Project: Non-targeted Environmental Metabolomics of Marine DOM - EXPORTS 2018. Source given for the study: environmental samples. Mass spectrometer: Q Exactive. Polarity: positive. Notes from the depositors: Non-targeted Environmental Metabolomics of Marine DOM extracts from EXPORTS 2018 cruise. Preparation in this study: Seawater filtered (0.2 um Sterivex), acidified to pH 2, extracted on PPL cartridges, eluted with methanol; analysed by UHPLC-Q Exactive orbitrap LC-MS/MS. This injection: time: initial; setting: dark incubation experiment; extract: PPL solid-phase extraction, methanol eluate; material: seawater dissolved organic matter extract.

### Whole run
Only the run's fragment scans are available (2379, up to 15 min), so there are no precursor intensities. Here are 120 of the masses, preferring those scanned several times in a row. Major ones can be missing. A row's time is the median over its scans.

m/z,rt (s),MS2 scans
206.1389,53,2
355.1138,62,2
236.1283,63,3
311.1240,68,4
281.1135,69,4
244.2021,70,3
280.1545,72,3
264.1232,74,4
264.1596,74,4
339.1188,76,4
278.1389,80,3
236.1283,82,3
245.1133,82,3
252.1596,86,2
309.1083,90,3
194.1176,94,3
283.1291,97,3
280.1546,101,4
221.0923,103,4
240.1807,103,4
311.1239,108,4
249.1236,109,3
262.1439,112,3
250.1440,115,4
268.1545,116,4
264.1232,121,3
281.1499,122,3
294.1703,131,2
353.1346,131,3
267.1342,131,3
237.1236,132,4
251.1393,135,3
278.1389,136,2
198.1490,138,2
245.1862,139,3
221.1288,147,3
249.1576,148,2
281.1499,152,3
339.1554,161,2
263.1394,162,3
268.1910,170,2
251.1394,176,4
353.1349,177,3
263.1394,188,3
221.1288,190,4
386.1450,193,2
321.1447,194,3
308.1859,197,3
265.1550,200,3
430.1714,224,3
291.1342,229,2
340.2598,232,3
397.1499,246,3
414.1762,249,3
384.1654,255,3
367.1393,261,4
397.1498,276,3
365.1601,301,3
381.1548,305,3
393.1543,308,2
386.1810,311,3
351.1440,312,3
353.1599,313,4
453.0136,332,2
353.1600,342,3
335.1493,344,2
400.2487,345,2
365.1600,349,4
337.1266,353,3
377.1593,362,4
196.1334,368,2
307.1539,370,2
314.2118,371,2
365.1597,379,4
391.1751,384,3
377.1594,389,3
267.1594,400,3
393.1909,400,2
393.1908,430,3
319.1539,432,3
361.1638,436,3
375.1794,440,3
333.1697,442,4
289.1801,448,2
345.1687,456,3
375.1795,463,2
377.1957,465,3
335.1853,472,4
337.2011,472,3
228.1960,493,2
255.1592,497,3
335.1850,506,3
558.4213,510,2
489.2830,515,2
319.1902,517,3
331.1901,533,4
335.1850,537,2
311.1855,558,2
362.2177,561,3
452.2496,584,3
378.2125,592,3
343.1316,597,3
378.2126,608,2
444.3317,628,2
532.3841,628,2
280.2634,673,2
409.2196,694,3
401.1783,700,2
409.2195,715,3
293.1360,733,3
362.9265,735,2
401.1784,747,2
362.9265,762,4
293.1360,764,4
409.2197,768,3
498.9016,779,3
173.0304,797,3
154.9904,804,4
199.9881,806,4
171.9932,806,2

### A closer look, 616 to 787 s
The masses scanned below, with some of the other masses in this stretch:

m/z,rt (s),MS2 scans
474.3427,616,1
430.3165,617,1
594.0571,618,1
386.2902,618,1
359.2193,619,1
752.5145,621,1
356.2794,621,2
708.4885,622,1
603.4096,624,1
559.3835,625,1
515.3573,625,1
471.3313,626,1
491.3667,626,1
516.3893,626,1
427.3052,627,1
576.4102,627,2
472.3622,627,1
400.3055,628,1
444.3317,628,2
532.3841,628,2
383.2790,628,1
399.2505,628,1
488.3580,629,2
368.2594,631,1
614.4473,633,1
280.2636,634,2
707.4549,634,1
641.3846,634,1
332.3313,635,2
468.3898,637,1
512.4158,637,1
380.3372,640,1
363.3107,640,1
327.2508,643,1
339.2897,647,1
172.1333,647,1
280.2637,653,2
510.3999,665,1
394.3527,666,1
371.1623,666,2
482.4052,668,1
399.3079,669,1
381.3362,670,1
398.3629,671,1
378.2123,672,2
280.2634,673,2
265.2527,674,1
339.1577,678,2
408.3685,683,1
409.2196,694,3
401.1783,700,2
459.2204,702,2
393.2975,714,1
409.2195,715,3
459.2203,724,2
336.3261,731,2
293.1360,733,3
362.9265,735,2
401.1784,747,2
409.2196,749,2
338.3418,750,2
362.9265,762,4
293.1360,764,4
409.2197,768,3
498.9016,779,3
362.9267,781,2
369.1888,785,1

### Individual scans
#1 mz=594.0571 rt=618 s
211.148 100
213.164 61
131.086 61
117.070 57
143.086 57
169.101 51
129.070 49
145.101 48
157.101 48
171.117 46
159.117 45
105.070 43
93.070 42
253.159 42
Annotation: Low-mass fragments fit 171.117 C13H15+, 169.101 C13H13+, 159.117 C12H15+, 157.101 C12H13+, 145.101 C11H13+, 143.086 C11H11+, 131.086 C10H11+, 129.070 C10H9+, 117.070 C9H9+, 105.070 C8H9+, 93.070 C7H9+.

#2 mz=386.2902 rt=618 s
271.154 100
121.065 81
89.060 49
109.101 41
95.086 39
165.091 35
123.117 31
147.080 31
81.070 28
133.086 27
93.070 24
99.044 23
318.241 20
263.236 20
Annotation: Ion C21H40NO5+, likely [M+NH4]+ of C21H36O5; structure open. This scan alone may not settle the call.
Peaks: m/z 81.070 C6H9+; m/z 93.070 C7H9+; m/z 95.086 C7H11+; m/z 99.044 C5H7O2+; m/z 109.101 C8H13+; m/z 121.065 C8H9O+; m/z 123.117 C9H15+; m/z 147.080 C10H11O+; m/z 165.091 C10H13O2+; m/z 263.236 C18H31O+; m/z 271.154 C14H23O5+

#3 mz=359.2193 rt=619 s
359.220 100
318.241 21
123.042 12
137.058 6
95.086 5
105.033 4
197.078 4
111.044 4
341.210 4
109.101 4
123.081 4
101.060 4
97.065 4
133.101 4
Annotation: Ion C20H32NaO4+, likely [M+Na]+ of C20H32O4; structure open.
Peaks: m/z 95.086 C7H11+; m/z 97.065 C6H9O+; m/z 101.060 C5H9O2+; m/z 105.033 C7H5O+; m/z 109.101 C8H13+; m/z 111.044 C6H7O2+; m/z 123.042 C5H8NaO2+; m/z 133.101 C10H13+; m/z 137.058 C6H10NaO2+; m/z 197.078 C8H14NaO4+; m/z 359.220 precursor

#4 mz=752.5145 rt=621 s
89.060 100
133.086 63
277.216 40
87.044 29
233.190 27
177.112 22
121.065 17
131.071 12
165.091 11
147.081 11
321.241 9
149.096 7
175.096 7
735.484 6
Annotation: Tentatively CC(C)(C)CC(C)(C)c1ccc(OCCOCCOCCOCCOCCOCCOCCOCCOCCOCCOCCOCCO)cc1 (C38H70O13, [M+NH4]+).
Peaks: m/z 87.044 C4H7O2+; m/z 89.060 C4H9O2+; m/z 121.065 C8H9O+; m/z 131.071 C6H11O3+; m/z 133.086 C6H13O3+; m/z 147.081 C10H11O+; m/z 149.096 C10H13O+; m/z 165.091 C10H13O2+; m/z 175.096 C8H15O4+; m/z 177.112 C8H17O4+; m/z 233.190 C16H25O+; m/z 277.216 C18H29O2+
Chance of each structure for C38H70O13 [M+NH4]+: CC(C)(C)CC(C)(C)c1ccc(OCCOCCOCCOCCOCCOCCOCCOCCOCCOCCOCCOCCO)cc1 0.59; CCCCCCCCc1ccc(OCCOCCOCCOCCOCCOCCOCCOCCOCCOCCOCCOCCO)cc1 0.08; something else 0.33

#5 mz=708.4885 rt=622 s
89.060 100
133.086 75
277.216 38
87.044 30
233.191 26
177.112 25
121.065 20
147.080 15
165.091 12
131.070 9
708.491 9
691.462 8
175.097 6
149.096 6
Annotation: Tentatively Octoxynol-11, CC(C)(C)CC(C)(C)c1ccc(OCCOCCOCCOCCOCCOCCOCCOCCOCCOCCOCCO)cc1 (C36H66O12, [M+NH4]+). Likely class: Benzene and substituted derivatives.
Peaks: m/z 87.044 C4H7O2+; m/z 89.060 C4H9O2+; m/z 121.065 C8H9O+; m/z 131.070 C6H11O3+; m/z 133.086 C6H13O3+; m/z 147.080 C10H11O+; m/z 149.096 C10H13O+; m/z 165.091 C10H13O2+; m/z 175.097 C8H15O4+; m/z 177.112 C8H17O4+; m/z 233.191 C16H25O+; m/z 277.216 C18H29O2+; m/z 691.462 C36H67O12+ (NH3 lost); m/z 708.491 precursor
Chance of each structure for C36H66O12 [M+NH4]+: Octoxynol-11, CC(C)(C)CC(C)(C)c1ccc(OCCOCCOCCOCCOCCOCCOCCOCCOCCOCCOCCO)cc1 0.64; CCCCCCCCc1ccc(OCCOCCOCCOCCOCCOCCOCCOCCOCCOCCOCCO)cc1 0.03; something else 0.33

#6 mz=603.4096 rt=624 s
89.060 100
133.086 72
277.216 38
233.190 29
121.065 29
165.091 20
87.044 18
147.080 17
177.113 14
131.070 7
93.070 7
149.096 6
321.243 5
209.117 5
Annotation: Tentatively Igepal CA, CC(C)(C)CC(C)(C)c1ccc(OCCOCCOCCOCCOCCOCCOCCOCCOCCO)cc1 (C32H58O10, [M+H]+). Likely class: Benzene and substituted derivatives.
Peaks: m/z 87.044 C4H7O2+; m/z 89.060 C4H9O2+; m/z 93.070 C7H9+; m/z 121.065 C8H9O+; m/z 131.070 C6H11O3+; m/z 133.086 C6H13O3+; m/z 147.080 C10H11O+; m/z 149.096 C10H13O+; m/z 165.091 C10H13O2+; m/z 177.113 C8H17O4+; m/z 209.117 C12H17O3+; m/z 233.190 C16H25O+; m/z 277.216 C18H29O2+; m/z 321.243 C20H33O3+
Chance of each structure for C32H58O10 [M+H]+: Igepal CA, CC(C)(C)CC(C)(C)c1ccc(OCCOCCOCCOCCOCCOCCOCCOCCOCCO)cc1 0.56; something else 0.44

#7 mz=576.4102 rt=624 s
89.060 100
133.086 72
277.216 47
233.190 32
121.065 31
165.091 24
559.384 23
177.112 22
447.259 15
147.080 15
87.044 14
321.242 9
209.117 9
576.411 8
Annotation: Tentatively Anapoe-X-114, CC(C)(C)CC(C)(C)c1ccc(OCCOCCOCCOCCOCCOCCOCCOCCO)cc1 (C30H54O9, [M+NH4]+).
Peaks: m/z 87.044 C4H7O2+; m/z 89.060 C4H9O2+; m/z 121.065 C8H9O+; m/z 133.086 C6H13O3+; m/z 147.080 C10H11O+; m/z 165.091 C10H13O2+; m/z 177.112 C8H17O4+; m/z 209.117 C12H17O3+; m/z 233.190 C16H25O+; m/z 277.216 C18H29O2+; m/z 447.259 C22H39O9+; m/z 559.384 C30H55O9+ (NH3 lost); m/z 576.411 precursor
Chance of each structure for C30H54O9 [M+NH4]+: Anapoe-X-114, CC(C)(C)CC(C)(C)c1ccc(OCCOCCOCCOCCOCCOCCOCCOCCO)cc1 0.53; CCCCCCCCc1ccc(OCCOCCOCCOCCOCCOCCOCCOCCO)cc1 0.11; something else 0.36

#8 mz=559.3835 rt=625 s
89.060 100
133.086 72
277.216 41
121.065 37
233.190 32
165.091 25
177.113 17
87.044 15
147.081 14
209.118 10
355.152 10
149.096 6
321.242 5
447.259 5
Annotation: Elutes with scan 7, and the two masses fit one molecule, C30H54O9, as [M+NH4]+ there and [M+H]+ here. Tentatively Anapoe-X-114, CC(C)(C)CC(C)(C)c1ccc(OCCOCCOCCOCCOCCOCCOCCOCCO)cc1 or a related isomer (C30H54O9, [M+H]+).
Peaks: m/z 87.044 C4H7O2+; m/z 89.060 C4H9O2+; m/z 121.065 C8H9O+; m/z 133.086 C6H13O3+; m/z 147.081 C10H11O+; m/z 149.096 C10H13O+; m/z 165.091 C10H13O2+; m/z 177.113 C8H17O4+; m/z 209.118 C12H17O3+; m/z 233.190 C16H25O+; m/z 277.216 C18H29O2+; m/z 321.242 C20H33O3+; m/z 447.259 C22H39O9+
Chance of each structure for C30H54O9 [M+H]+: Anapoe-X-114, CC(C)(C)CC(C)(C)c1ccc(OCCOCCOCCOCCOCCOCCOCCOCCO)cc1 0.41; something else 0.59

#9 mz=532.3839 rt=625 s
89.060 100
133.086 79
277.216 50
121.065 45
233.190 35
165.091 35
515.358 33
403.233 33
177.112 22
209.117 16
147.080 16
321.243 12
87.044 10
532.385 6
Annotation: [M+NH4]+ of C28H50O8, probably CC(C)(C)CC(C)(C)c1ccc(OCCOCCOCCOCCOCCOCCOCCO)cc1. Likely class: Benzene and substituted derivatives.
Peaks: m/z 87.044 C4H7O2+; m/z 121.065 C8H9O+; m/z 147.080 C10H11O+; m/z 165.091 C10H13O2+; m/z 209.117 C12H17O3+; m/z 233.190 C16H25O+ (piece *CCOc1ccc(C(C)(C)CC(C)(C)C)cc1); m/z 277.216 C18H29O2+ (piece *CCOCCOc1ccc(C(C)(C)CC(C)(C)C)cc1); m/z 403.233 C20H35O8+ (piece *c1ccc(OCCOCCOCCOCCOCCOCCOCCO)cc1); m/z 515.358 C28H51O8+ (NH3 lost); m/z 532.385 precursor
Chance of each structure for C28H50O8 [M+NH4]+: CC(C)(C)CC(C)(C)c1ccc(OCCOCCOCCOCCOCCOCCOCCO)cc1 0.75; something else 0.25

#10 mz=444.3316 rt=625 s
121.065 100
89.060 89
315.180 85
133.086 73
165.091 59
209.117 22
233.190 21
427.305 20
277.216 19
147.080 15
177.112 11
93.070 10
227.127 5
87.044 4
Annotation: [M+NH4]+ of C24H42O6, probably CC(C)(C)CC(C)(C)c1ccc(OCCOCCOCCOCCOCCO)cc1. Likely class: Benzene and substituted derivatives.
Peaks: m/z 87.044 C4H7O2+; m/z 93.070 C7H9+; m/z 121.065 C8H9O+; m/z 147.080 C10H11O+; m/z 165.091 C10H13O2+; m/z 209.117 C12H17O3+; m/z 227.127 C12H19O4+; m/z 233.190 C16H25O+ (piece *CCOc1ccc(C(C)(C)CC(C)(C)C)cc1); m/z 315.180 C16H27O6+ (piece *c1ccc(OCCOCCOCCOCCOCCO)cc1); m/z 427.305 C24H43O6+ (NH3 lost)
Chance of each structure for C24H42O6 [M+NH4]+: CC(C)(C)CC(C)(C)c1ccc(OCCOCCOCCOCCOCCO)cc1 0.76; something else 0.24

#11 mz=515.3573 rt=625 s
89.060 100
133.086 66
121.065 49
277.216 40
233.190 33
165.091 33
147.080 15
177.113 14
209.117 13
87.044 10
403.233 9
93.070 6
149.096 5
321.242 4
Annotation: Elutes with scan 9, and together they fit one molecule, C28H50O8, as [M+NH4]+ there and [M+H]+ here. [M+H]+ of C28H50O8, probably CC(C)(C)CC(C)(C)c1ccc(OCCOCCOCCOCCOCCOCCOCCO)cc1. Likely class: Benzene and substituted derivatives.
Peaks: m/z 87.044 C4H7O2+; m/z 93.070 C7H9+; m/z 121.065 C8H9O+; m/z 147.080 C10H11O+; m/z 149.096 C10H13O+; m/z 165.091 C10H13O2+; m/z 209.117 C12H17O3+; m/z 233.190 C16H25O+ (piece *CCOc1ccc(C(C)(C)CC(C)(C)C)cc1); m/z 277.216 C18H29O2+ (piece *CCOCCOc1ccc(C(C)(C)CC(C)(C)C)cc1); m/z 321.242 C20H33O3+ (piece *CCOCCOCCOc1ccc(C(C)(C)CC(C)(C)C)cc1); m/z 403.233 C20H35O8+ (piece *c1ccc(OCCOCCOCCOCCOCCOCCOCCO)cc1)
Chance of each structure for C28H50O8 [M+H]+: CC(C)(C)CC(C)(C)c1ccc(OCCOCCOCCOCCOCCOCCOCCO)cc1 0.70; something else 0.30

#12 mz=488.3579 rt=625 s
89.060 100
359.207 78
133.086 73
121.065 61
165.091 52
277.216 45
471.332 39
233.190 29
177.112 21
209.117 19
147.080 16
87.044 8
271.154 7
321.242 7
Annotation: [M+NH4]+ of C26H46O7, probably CC(C)(C)CC(C)(C)c1ccc(OCCOCCOCCOCCOCCOCCO)cc1. Likely class: Benzene and substituted derivatives.
Peaks: m/z 87.044 C4H7O2+; m/z 121.065 C8H9O+; m/z 147.080 C10H11O+; m/z 165.091 C10H13O2+; m/z 209.117 C12H17O3+; m/z 233.190 C16H25O+ (piece *CCOc1ccc(C(C)(C)CC(C)(C)C)cc1); m/z 271.154 C14H23O5+; m/z 359.207 C18H31O7+ (piece *c1ccc(OCCOCCOCCOCCOCCOCCO)cc1); m/z 471.332 C26H47O7+ (NH3 lost)
Chance of each structure for C26H46O7 [M+NH4]+: CC(C)(C)CC(C)(C)c1ccc(OCCOCCOCCOCCOCCOCCO)cc1 0.78; something else 0.22

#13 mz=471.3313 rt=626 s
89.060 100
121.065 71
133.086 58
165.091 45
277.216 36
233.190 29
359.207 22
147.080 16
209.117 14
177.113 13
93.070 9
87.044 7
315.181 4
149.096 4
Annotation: Appears at about the same time as scan 12, and together they fit one molecule, C26H46O7, as [M+NH4]+ there and [M+H]+ here. [M+H]+ of C26H46O7, probably CC(C)(C)CC(C)(C)c1ccc(OCCOCCOCCOCCOCCOCCO)cc1. Likely class: Benzene and substituted derivatives.
Peaks: m/z 87.044 C4H7O2+; m/z 93.070 C7H9+; m/z 121.065 C8H9O+; m/z 147.080 C10H11O+; m/z 165.091 C10H13O2+; m/z 209.117 C12H17O3+; m/z 233.190 C16H25O+ (piece *CCOc1ccc(C(C)(C)CC(C)(C)C)cc1); m/z 277.216 C18H29O2+ (piece *CCOCCOc1ccc(C(C)(C)CC(C)(C)C)cc1); m/z 315.181 C16H27O6+; m/z 359.207 C18H31O7+ (piece *c1ccc(OCCOCCOCCOCCOCCOCCO)cc1)
Chance of each structure for C26H46O7 [M+H]+: CC(C)(C)CC(C)(C)c1ccc(OCCOCCOCCOCCOCCOCCO)cc1 0.71; something else 0.29

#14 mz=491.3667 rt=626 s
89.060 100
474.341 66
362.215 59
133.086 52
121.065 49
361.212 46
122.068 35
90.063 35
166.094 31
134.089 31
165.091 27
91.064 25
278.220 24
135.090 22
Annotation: Losses from the precursor: NH3 to 474.341. Low-mass fragments fit 133.086 C6H13O3+, 121.065 C8H9O+, 89.060 C4H9O2+. Commonly read as 133.086 (polyethylene glycol unit), 89.060 (polyethylene glycol unit), though other structures fit.

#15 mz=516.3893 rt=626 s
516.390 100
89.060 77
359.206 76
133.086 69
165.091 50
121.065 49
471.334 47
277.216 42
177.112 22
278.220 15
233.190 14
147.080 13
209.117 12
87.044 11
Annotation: Ion C28H54NO7+, likely [M+NH4]+ of C28H50O7; structure open.
Peaks: m/z 87.044 C4H7O2+; m/z 121.065 C8H9O+; m/z 147.080 C10H11O+; m/z 165.091 C10H13O2+; m/z 209.117 C12H17O3+; m/z 233.190 C16H25O+; m/z 277.216 C18H29O2+; m/z 359.206 C18H31O7+; m/z 516.390 precursor

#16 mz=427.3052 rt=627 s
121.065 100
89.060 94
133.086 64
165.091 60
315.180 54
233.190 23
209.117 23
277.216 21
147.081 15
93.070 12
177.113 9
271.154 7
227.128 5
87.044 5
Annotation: Comes out with scan 10, and the two masses fit one molecule, C24H42O6, as [M+NH4]+ there and [M+H]+ here. [M+H]+ of C24H42O6, probably CC(C)(C)CC(C)(C)c1ccc(OCCOCCOCCOCCOCCO)cc1. Likely class: Benzene and substituted derivatives.
Peaks: m/z 87.044 C4H7O2+; m/z 93.070 C7H9+; m/z 121.065 C8H9O+; m/z 147.081 C10H11O+; m/z 165.091 C10H13O2+; m/z 209.117 C12H17O3+; m/z 227.128 C12H19O4+; m/z 233.190 C16H25O+ (piece *CCOc1ccc(C(C)(C)CC(C)(C)C)cc1); m/z 271.154 C14H23O5+; m/z 277.216 C18H29O2+ (piece *CCOCCOc1ccc(C(C)(C)CC(C)(C)C)cc1); m/z 315.180 C16H27O6+ (piece *c1ccc(OCCOCCOCCOCCOCCO)cc1)
Chance of each structure for C24H42O6 [M+H]+: CC(C)(C)CC(C)(C)c1ccc(OCCOCCOCCOCCOCCO)cc1 0.71; something else 0.29

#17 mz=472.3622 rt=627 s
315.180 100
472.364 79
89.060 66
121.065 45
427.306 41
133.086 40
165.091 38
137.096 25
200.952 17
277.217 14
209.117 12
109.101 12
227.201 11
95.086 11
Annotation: Ion C26H50NO6+, likely [M+NH4]+ of C26H46O6; structure open. Likely class: Benzene and substituted derivatives.
Peaks: m/z 95.086 C7H11+; m/z 109.101 C8H13+; m/z 121.065 C8H9O+; m/z 137.096 C9H13O+; m/z 165.091 C10H13O2+; m/z 209.117 C12H17O3+; m/z 227.201 C14H27O2+; m/z 315.180 C16H27O6+; m/z 427.306 C24H43O6+ (C2H7N lost); m/z 472.364 precursor
Chance of each structure for C26H46O6 [M+NH4]+: CCOCCOCCOCCOCCOCCOc1ccc(C(C)(C)CC(C)(C)C)cc1 0.11; CCCCCCCC(C)(C)c1ccc(OCCOCCOCCOCCOCCO)cc1 (in silico) 0.03; something else 0.86

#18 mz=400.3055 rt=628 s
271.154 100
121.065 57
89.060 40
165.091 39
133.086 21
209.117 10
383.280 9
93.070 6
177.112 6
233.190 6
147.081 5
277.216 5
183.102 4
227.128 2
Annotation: [M+NH4]+ of C22H38O5, probably Triton X-45(n=4), CC(C)(C)CC(C)(C)c1ccc(OCCOCCOCCOCCO)cc1. Likely class: Benzene and substituted derivatives.
Peaks: m/z 93.070 C7H9+; m/z 121.065 C8H9O+; m/z 147.081 C10H11O+; m/z 165.091 C10H13O2+; m/z 209.117 C12H17O3+; m/z 271.154 C14H23O5+ (piece *c1ccc(OCCOCCOCCOCCO)cc1); m/z 383.280 C22H39O5+ (NH3 lost)
Chance of each structure for C22H38O5 [M+NH4]+: Triton X-45(n=4), CC(C)(C)CC(C)(C)c1ccc(OCCOCCOCCOCCO)cc1 0.79; something else 0.21

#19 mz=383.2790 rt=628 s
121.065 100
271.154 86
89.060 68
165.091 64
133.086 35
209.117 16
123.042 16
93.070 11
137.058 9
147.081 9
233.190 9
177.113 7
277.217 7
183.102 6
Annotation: Elutes with scan 18, and the two masses fit one molecule, C22H38O5, as [M+NH4]+ there and [M+H]+ here. Tentatively Triton X-45(n=4), CC(C)(C)CC(C)(C)c1ccc(OCCOCCOCCOCCO)cc1 or a related isomer (C22H38O5, [M+H]+).
Peaks: m/z 93.070 C7H9+; m/z 121.065 C8H9O+; m/z 147.081 C10H11O+; m/z 165.091 C10H13O2+; m/z 183.102 C10H15O3+; m/z 209.117 C12H17O3+; m/z 233.190 C16H25O+; m/z 271.154 C14H23O5+; m/z 277.217 C18H29O2+
Chance of each structure for C22H38O5 [M+H]+: Triton X-45(n=4), CC(C)(C)CC(C)(C)c1ccc(OCCOCCOCCOCCO)cc1 0.29; something else 0.71

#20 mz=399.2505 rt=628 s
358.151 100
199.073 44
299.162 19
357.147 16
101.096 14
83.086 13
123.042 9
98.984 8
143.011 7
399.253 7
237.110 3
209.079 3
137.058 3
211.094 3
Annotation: The ion is C18H40O7P+. Some main peaks are unassigned, so the spectrum may be mixed.

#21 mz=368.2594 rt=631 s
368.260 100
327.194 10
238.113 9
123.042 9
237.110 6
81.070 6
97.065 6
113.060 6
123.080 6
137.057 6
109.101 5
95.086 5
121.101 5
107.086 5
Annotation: Low-mass fragments fit 121.101 C9H13+, 113.060 C6H9O2+, 109.101 C8H13+, 107.086 C8H11+, 97.065 C6H9O+, 95.086 C7H11+, 81.070 C6H9+.

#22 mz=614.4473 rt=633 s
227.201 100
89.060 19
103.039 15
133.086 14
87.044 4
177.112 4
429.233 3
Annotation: Likely CCCCCCCCCCCC(=O)OCCOCCOCCOCCOCCOCCOCCOCCOCCO or a close isomer (C30H60O11, [M+NH4]+).
Peaks: m/z 87.044 C4H7O2+; m/z 89.060 C4H9O2+; m/z 103.039 C4H7O3+; m/z 133.086 C6H13O3+; m/z 227.201 C14H27O2+

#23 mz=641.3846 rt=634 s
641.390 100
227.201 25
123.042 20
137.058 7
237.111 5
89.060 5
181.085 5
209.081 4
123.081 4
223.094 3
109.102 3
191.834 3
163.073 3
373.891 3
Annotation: Appears at about the same time as scan 22, and the two masses fit one molecule, C30H60O11, as [M+NH4]+ there and [M+2Na-H]+ here. Without that clue: Low-mass fragments fit 109.102 C8H13+, 89.060 C4H9O2+. Commonly read as 89.060 (polyethylene glycol unit), though other structures fit.

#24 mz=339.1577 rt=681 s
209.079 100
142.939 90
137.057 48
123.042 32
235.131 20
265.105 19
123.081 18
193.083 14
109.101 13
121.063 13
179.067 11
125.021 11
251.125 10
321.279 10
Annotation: Low-mass fragments fit 109.101 C8H13+.

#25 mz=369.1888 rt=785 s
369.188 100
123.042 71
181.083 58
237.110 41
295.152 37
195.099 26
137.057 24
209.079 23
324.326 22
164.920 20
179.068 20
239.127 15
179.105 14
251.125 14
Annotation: Ion C17H30NaO7+, likely [M+Na]+ of C17H30O7; structure open.
Peaks: m/z 123.042 C5H8NaO2+; m/z 137.057 C6H10NaO2+; m/z 179.068 C8H12NaO3+; m/z 179.105 C9H16NaO2+; m/z 181.083 C8H14NaO3+; m/z 195.099 C9H16NaO3+; m/z 209.079 C9H14NaO4+; m/z 237.110 C11H18NaO4+; m/z 251.125 C12H20NaO4+; m/z 295.152 C14H24NaO5+ (C3H6O2 lost); m/z 369.188 precursor

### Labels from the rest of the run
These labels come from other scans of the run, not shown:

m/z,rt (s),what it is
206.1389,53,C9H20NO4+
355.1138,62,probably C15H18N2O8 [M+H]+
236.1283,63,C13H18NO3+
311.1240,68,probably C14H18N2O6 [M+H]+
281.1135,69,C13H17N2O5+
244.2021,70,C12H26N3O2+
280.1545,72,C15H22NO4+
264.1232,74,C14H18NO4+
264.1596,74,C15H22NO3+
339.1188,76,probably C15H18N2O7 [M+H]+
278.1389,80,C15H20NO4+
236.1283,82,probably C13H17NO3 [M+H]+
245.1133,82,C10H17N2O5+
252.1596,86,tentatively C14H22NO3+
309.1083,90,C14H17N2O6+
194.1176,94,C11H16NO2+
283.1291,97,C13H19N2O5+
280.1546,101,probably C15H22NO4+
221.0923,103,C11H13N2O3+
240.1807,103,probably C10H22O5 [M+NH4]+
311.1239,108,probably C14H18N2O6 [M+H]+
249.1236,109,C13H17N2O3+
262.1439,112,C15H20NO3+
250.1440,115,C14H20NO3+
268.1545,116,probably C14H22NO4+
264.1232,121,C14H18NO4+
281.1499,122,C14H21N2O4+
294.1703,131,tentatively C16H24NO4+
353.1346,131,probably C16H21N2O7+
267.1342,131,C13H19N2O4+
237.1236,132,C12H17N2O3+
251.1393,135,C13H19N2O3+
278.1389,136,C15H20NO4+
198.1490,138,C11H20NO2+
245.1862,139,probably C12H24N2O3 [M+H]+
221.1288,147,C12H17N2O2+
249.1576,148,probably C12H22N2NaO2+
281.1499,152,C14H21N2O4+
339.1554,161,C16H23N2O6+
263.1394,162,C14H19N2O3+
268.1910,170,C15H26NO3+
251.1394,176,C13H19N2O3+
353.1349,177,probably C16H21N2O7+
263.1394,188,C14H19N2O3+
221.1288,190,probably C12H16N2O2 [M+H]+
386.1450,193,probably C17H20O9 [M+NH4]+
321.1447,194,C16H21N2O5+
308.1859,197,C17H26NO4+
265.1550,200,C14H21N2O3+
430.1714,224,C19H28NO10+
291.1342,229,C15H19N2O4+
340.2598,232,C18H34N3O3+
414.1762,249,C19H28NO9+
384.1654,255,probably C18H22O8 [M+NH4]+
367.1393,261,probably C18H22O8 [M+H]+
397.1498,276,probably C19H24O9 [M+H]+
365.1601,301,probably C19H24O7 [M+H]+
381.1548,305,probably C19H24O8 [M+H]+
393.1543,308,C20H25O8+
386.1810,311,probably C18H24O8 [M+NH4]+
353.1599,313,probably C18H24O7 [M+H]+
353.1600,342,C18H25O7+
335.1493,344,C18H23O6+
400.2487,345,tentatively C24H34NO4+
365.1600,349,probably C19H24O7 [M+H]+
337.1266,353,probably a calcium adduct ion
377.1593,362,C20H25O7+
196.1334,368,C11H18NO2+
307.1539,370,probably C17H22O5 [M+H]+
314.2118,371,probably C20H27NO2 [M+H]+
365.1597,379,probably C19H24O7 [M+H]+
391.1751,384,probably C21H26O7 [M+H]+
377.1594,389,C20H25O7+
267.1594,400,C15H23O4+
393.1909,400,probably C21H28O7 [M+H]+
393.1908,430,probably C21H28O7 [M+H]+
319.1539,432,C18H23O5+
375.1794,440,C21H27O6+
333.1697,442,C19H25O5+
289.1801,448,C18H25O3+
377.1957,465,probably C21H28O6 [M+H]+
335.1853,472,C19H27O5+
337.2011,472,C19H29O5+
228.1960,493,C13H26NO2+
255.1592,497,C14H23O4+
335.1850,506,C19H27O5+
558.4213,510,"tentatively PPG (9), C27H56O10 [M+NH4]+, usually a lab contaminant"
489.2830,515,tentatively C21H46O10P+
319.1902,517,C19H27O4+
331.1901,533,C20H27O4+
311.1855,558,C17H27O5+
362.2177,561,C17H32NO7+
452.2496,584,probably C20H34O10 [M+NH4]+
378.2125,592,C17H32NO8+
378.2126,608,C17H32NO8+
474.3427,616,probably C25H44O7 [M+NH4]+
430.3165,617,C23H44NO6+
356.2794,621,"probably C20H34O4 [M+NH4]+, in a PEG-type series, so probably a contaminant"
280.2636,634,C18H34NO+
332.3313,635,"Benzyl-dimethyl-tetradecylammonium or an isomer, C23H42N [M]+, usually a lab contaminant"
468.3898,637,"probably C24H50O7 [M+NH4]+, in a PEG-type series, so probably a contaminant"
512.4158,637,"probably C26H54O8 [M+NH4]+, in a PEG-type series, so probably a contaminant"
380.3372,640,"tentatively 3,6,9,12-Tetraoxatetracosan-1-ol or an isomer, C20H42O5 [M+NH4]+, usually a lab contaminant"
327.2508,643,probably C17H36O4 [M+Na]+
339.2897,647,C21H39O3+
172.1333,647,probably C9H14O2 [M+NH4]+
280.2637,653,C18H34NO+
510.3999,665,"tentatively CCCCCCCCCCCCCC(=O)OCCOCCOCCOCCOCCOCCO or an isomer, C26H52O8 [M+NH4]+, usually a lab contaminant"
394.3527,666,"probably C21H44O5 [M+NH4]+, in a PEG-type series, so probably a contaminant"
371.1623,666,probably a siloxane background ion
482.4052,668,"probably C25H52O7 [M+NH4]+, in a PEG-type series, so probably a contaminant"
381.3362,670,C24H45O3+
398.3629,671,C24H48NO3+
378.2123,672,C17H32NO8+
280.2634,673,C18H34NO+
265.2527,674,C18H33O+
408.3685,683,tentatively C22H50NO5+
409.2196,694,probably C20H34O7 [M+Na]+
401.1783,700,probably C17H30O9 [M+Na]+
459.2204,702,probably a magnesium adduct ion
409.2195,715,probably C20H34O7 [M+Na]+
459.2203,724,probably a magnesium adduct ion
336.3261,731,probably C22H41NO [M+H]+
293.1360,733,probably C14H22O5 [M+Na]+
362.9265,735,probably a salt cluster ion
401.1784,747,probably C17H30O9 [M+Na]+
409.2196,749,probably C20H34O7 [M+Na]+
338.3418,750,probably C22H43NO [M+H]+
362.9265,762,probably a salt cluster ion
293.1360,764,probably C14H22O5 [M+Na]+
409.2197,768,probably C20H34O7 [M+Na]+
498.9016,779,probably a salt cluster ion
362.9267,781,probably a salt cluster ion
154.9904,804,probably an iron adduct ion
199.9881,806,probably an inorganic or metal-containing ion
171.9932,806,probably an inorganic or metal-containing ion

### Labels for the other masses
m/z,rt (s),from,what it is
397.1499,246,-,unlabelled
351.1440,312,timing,probably [M+H-H2O]+ of the molecule that gives 386.1810 (C18H24O8)
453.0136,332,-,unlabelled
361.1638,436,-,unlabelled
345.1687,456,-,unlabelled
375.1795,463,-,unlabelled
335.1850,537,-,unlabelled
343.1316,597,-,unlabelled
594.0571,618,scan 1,unlabelled
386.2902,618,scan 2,probably C21H36O5 [M+NH4]+
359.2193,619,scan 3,probably C20H32O4 [M+Na]+
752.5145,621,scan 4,"tentatively CC(C)(C)CC(C)(C)c1ccc(OCCOCCOCCOCCOCCOCCOCCOCCOCCOCCOCCOCCO)cc1, C38H70O13 [M+NH4]+, usually a lab contaminant"
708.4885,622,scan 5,"tentatively Octoxynol-11, C36H66O12 [M+NH4]+, usually a lab contaminant"
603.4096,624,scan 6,"tentatively Igepal CA, C32H58O10 [M+H]+, usually a lab contaminant"
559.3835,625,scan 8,"tentatively Anapoe-X-114 or an isomer, C30H54O9 [M+H]+, usually a lab contaminant"
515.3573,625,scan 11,"likely CC(C)(C)CC(C)(C)c1ccc(OCCOCCOCCOCCOCCOCCOCCO)cc1, C28H50O8 [M+H]+, usually a lab contaminant"
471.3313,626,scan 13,"likely CC(C)(C)CC(C)(C)c1ccc(OCCOCCOCCOCCOCCOCCO)cc1, C26H46O7 [M+H]+, usually a lab contaminant"
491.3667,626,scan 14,unlabelled
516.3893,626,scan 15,probably C28H50O7 [M+NH4]+
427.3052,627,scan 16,"likely CC(C)(C)CC(C)(C)c1ccc(OCCOCCOCCOCCOCCO)cc1, C24H42O6 [M+H]+, usually a lab contaminant"
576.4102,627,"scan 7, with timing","probably [M+NH4]+ of the molecule that gives 559.3835 (tentatively Anapoe-X-114 or an isomer), usually a lab contaminant"
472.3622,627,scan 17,probably C26H46O6 [M+NH4]+
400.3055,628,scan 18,"likely Triton X-45(n=4), C22H38O5 [M+NH4]+, usually a lab contaminant"
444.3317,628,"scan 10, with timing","probably [M+NH4]+ of the molecule that gives 427.3052 (likely CC(C)(C)CC(C)(C)c1ccc(OCCOCCOCCOCCOCCO)cc1), usually a lab contaminant"
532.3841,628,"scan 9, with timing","probably [M+NH4]+ of the molecule that gives 515.3573 (C28H50O8), usually a lab contaminant"
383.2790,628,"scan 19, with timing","probably [M+H]+ of the molecule that gives 400.3055 (likely Triton X-45(n=4)), usually a lab contaminant"
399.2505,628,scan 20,probably C18H40O7P+ (the spectrum may be mixed)
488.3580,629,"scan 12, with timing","probably [M+NH4]+ of the molecule that gives 471.3313 (C26H46O7), usually a lab contaminant"
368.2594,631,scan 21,unlabelled
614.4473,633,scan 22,"likely CCCCCCCCCCCC(=O)OCCOCCOCCOCCOCCOCCOCCOCCOCCO or an isomer, C30H60O11 [M+NH4]+, usually a lab contaminant"
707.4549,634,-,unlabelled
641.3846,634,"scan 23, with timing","probably [M+2Na-H]+ of the molecule that gives 614.4473 (likely CCCCCCCCCCCC(=O)OCCOCCOCCOCCOCCOCCOCCOCCOCCO or an isomer), usually a lab contaminant"
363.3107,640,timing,"probably [M+H]+ of the molecule that gives 380.3372 (tentatively 3,6,9,12-Tetraoxatetracosan-1-ol or an isomer), usually a lab contaminant"
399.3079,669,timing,"probably [M+Na]+ of the molecule that gives 394.3527 (C21H44O5), in a PEG-type series, so probably a contaminant"
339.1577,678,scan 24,unlabelled
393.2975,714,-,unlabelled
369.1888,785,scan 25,probably C17H30O7 [M+Na]+
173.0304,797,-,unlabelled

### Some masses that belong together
- At 311 s, 2 masses probably come from one molecule, C18H24O8: 386.1810 [M+NH4]+ and 351.1440 [M+H-H2O]+.
- At 625 s, 2 masses probably come from one molecule, tentatively Anapoe-X-114 or an isomer (C30H54O9), usually a lab contaminant: 559.3835 [M+H]+ and 576.4102 [M+NH4]+.
- At 625 s, 2 masses probably come from one molecule, likely CC(C)(C)CC(C)(C)c1ccc(OCCOCCOCCOCCOCCOCCOCCO)cc1 (C28H50O8), usually a lab contaminant: 515.3573 [M+H]+ and 532.3841 [M+NH4]+.
- At 626 s, 2 masses probably come from one molecule, likely CC(C)(C)CC(C)(C)c1ccc(OCCOCCOCCOCCOCCOCCO)cc1 (C26H46O7), usually a lab contaminant: 471.3313 [M+H]+ and 488.3580 [M+NH4]+.
- At 627 s, 2 masses probably come from one molecule, likely CC(C)(C)CC(C)(C)c1ccc(OCCOCCOCCOCCOCCO)cc1 (C24H42O6), usually a lab contaminant: 427.3052 [M+H]+ and 444.3317 [M+NH4]+.
- At 628 s, 2 masses probably come from one molecule, likely Triton X-45(n=4) (C22H38O5), usually a lab contaminant: 400.3055 [M+NH4]+ and 383.2790 [M+H]+.
- At 633 s, 2 masses probably come from one molecule, likely CCCCCCCCCCCC(=O)OCCOCCOCCOCCOCCOCCOCCOCCOCCO or an isomer (C30H60O11), usually a lab contaminant: 614.4473 [M+NH4]+ and 641.3846 [M+2Na-H]+.
- At 640 s, 2 masses probably come from one molecule, tentatively 3,6,9,12-Tetraoxatetracosan-1-ol or an isomer (C20H42O5), usually a lab contaminant: 380.3372 [M+NH4]+ and 363.3107 [M+H]+.
- At 666 s, 2 masses probably come from one molecule, C21H44O5, in a PEG-type series, so probably a contaminant: 394.3527 [M+NH4]+ and 399.3079 [M+Na]+.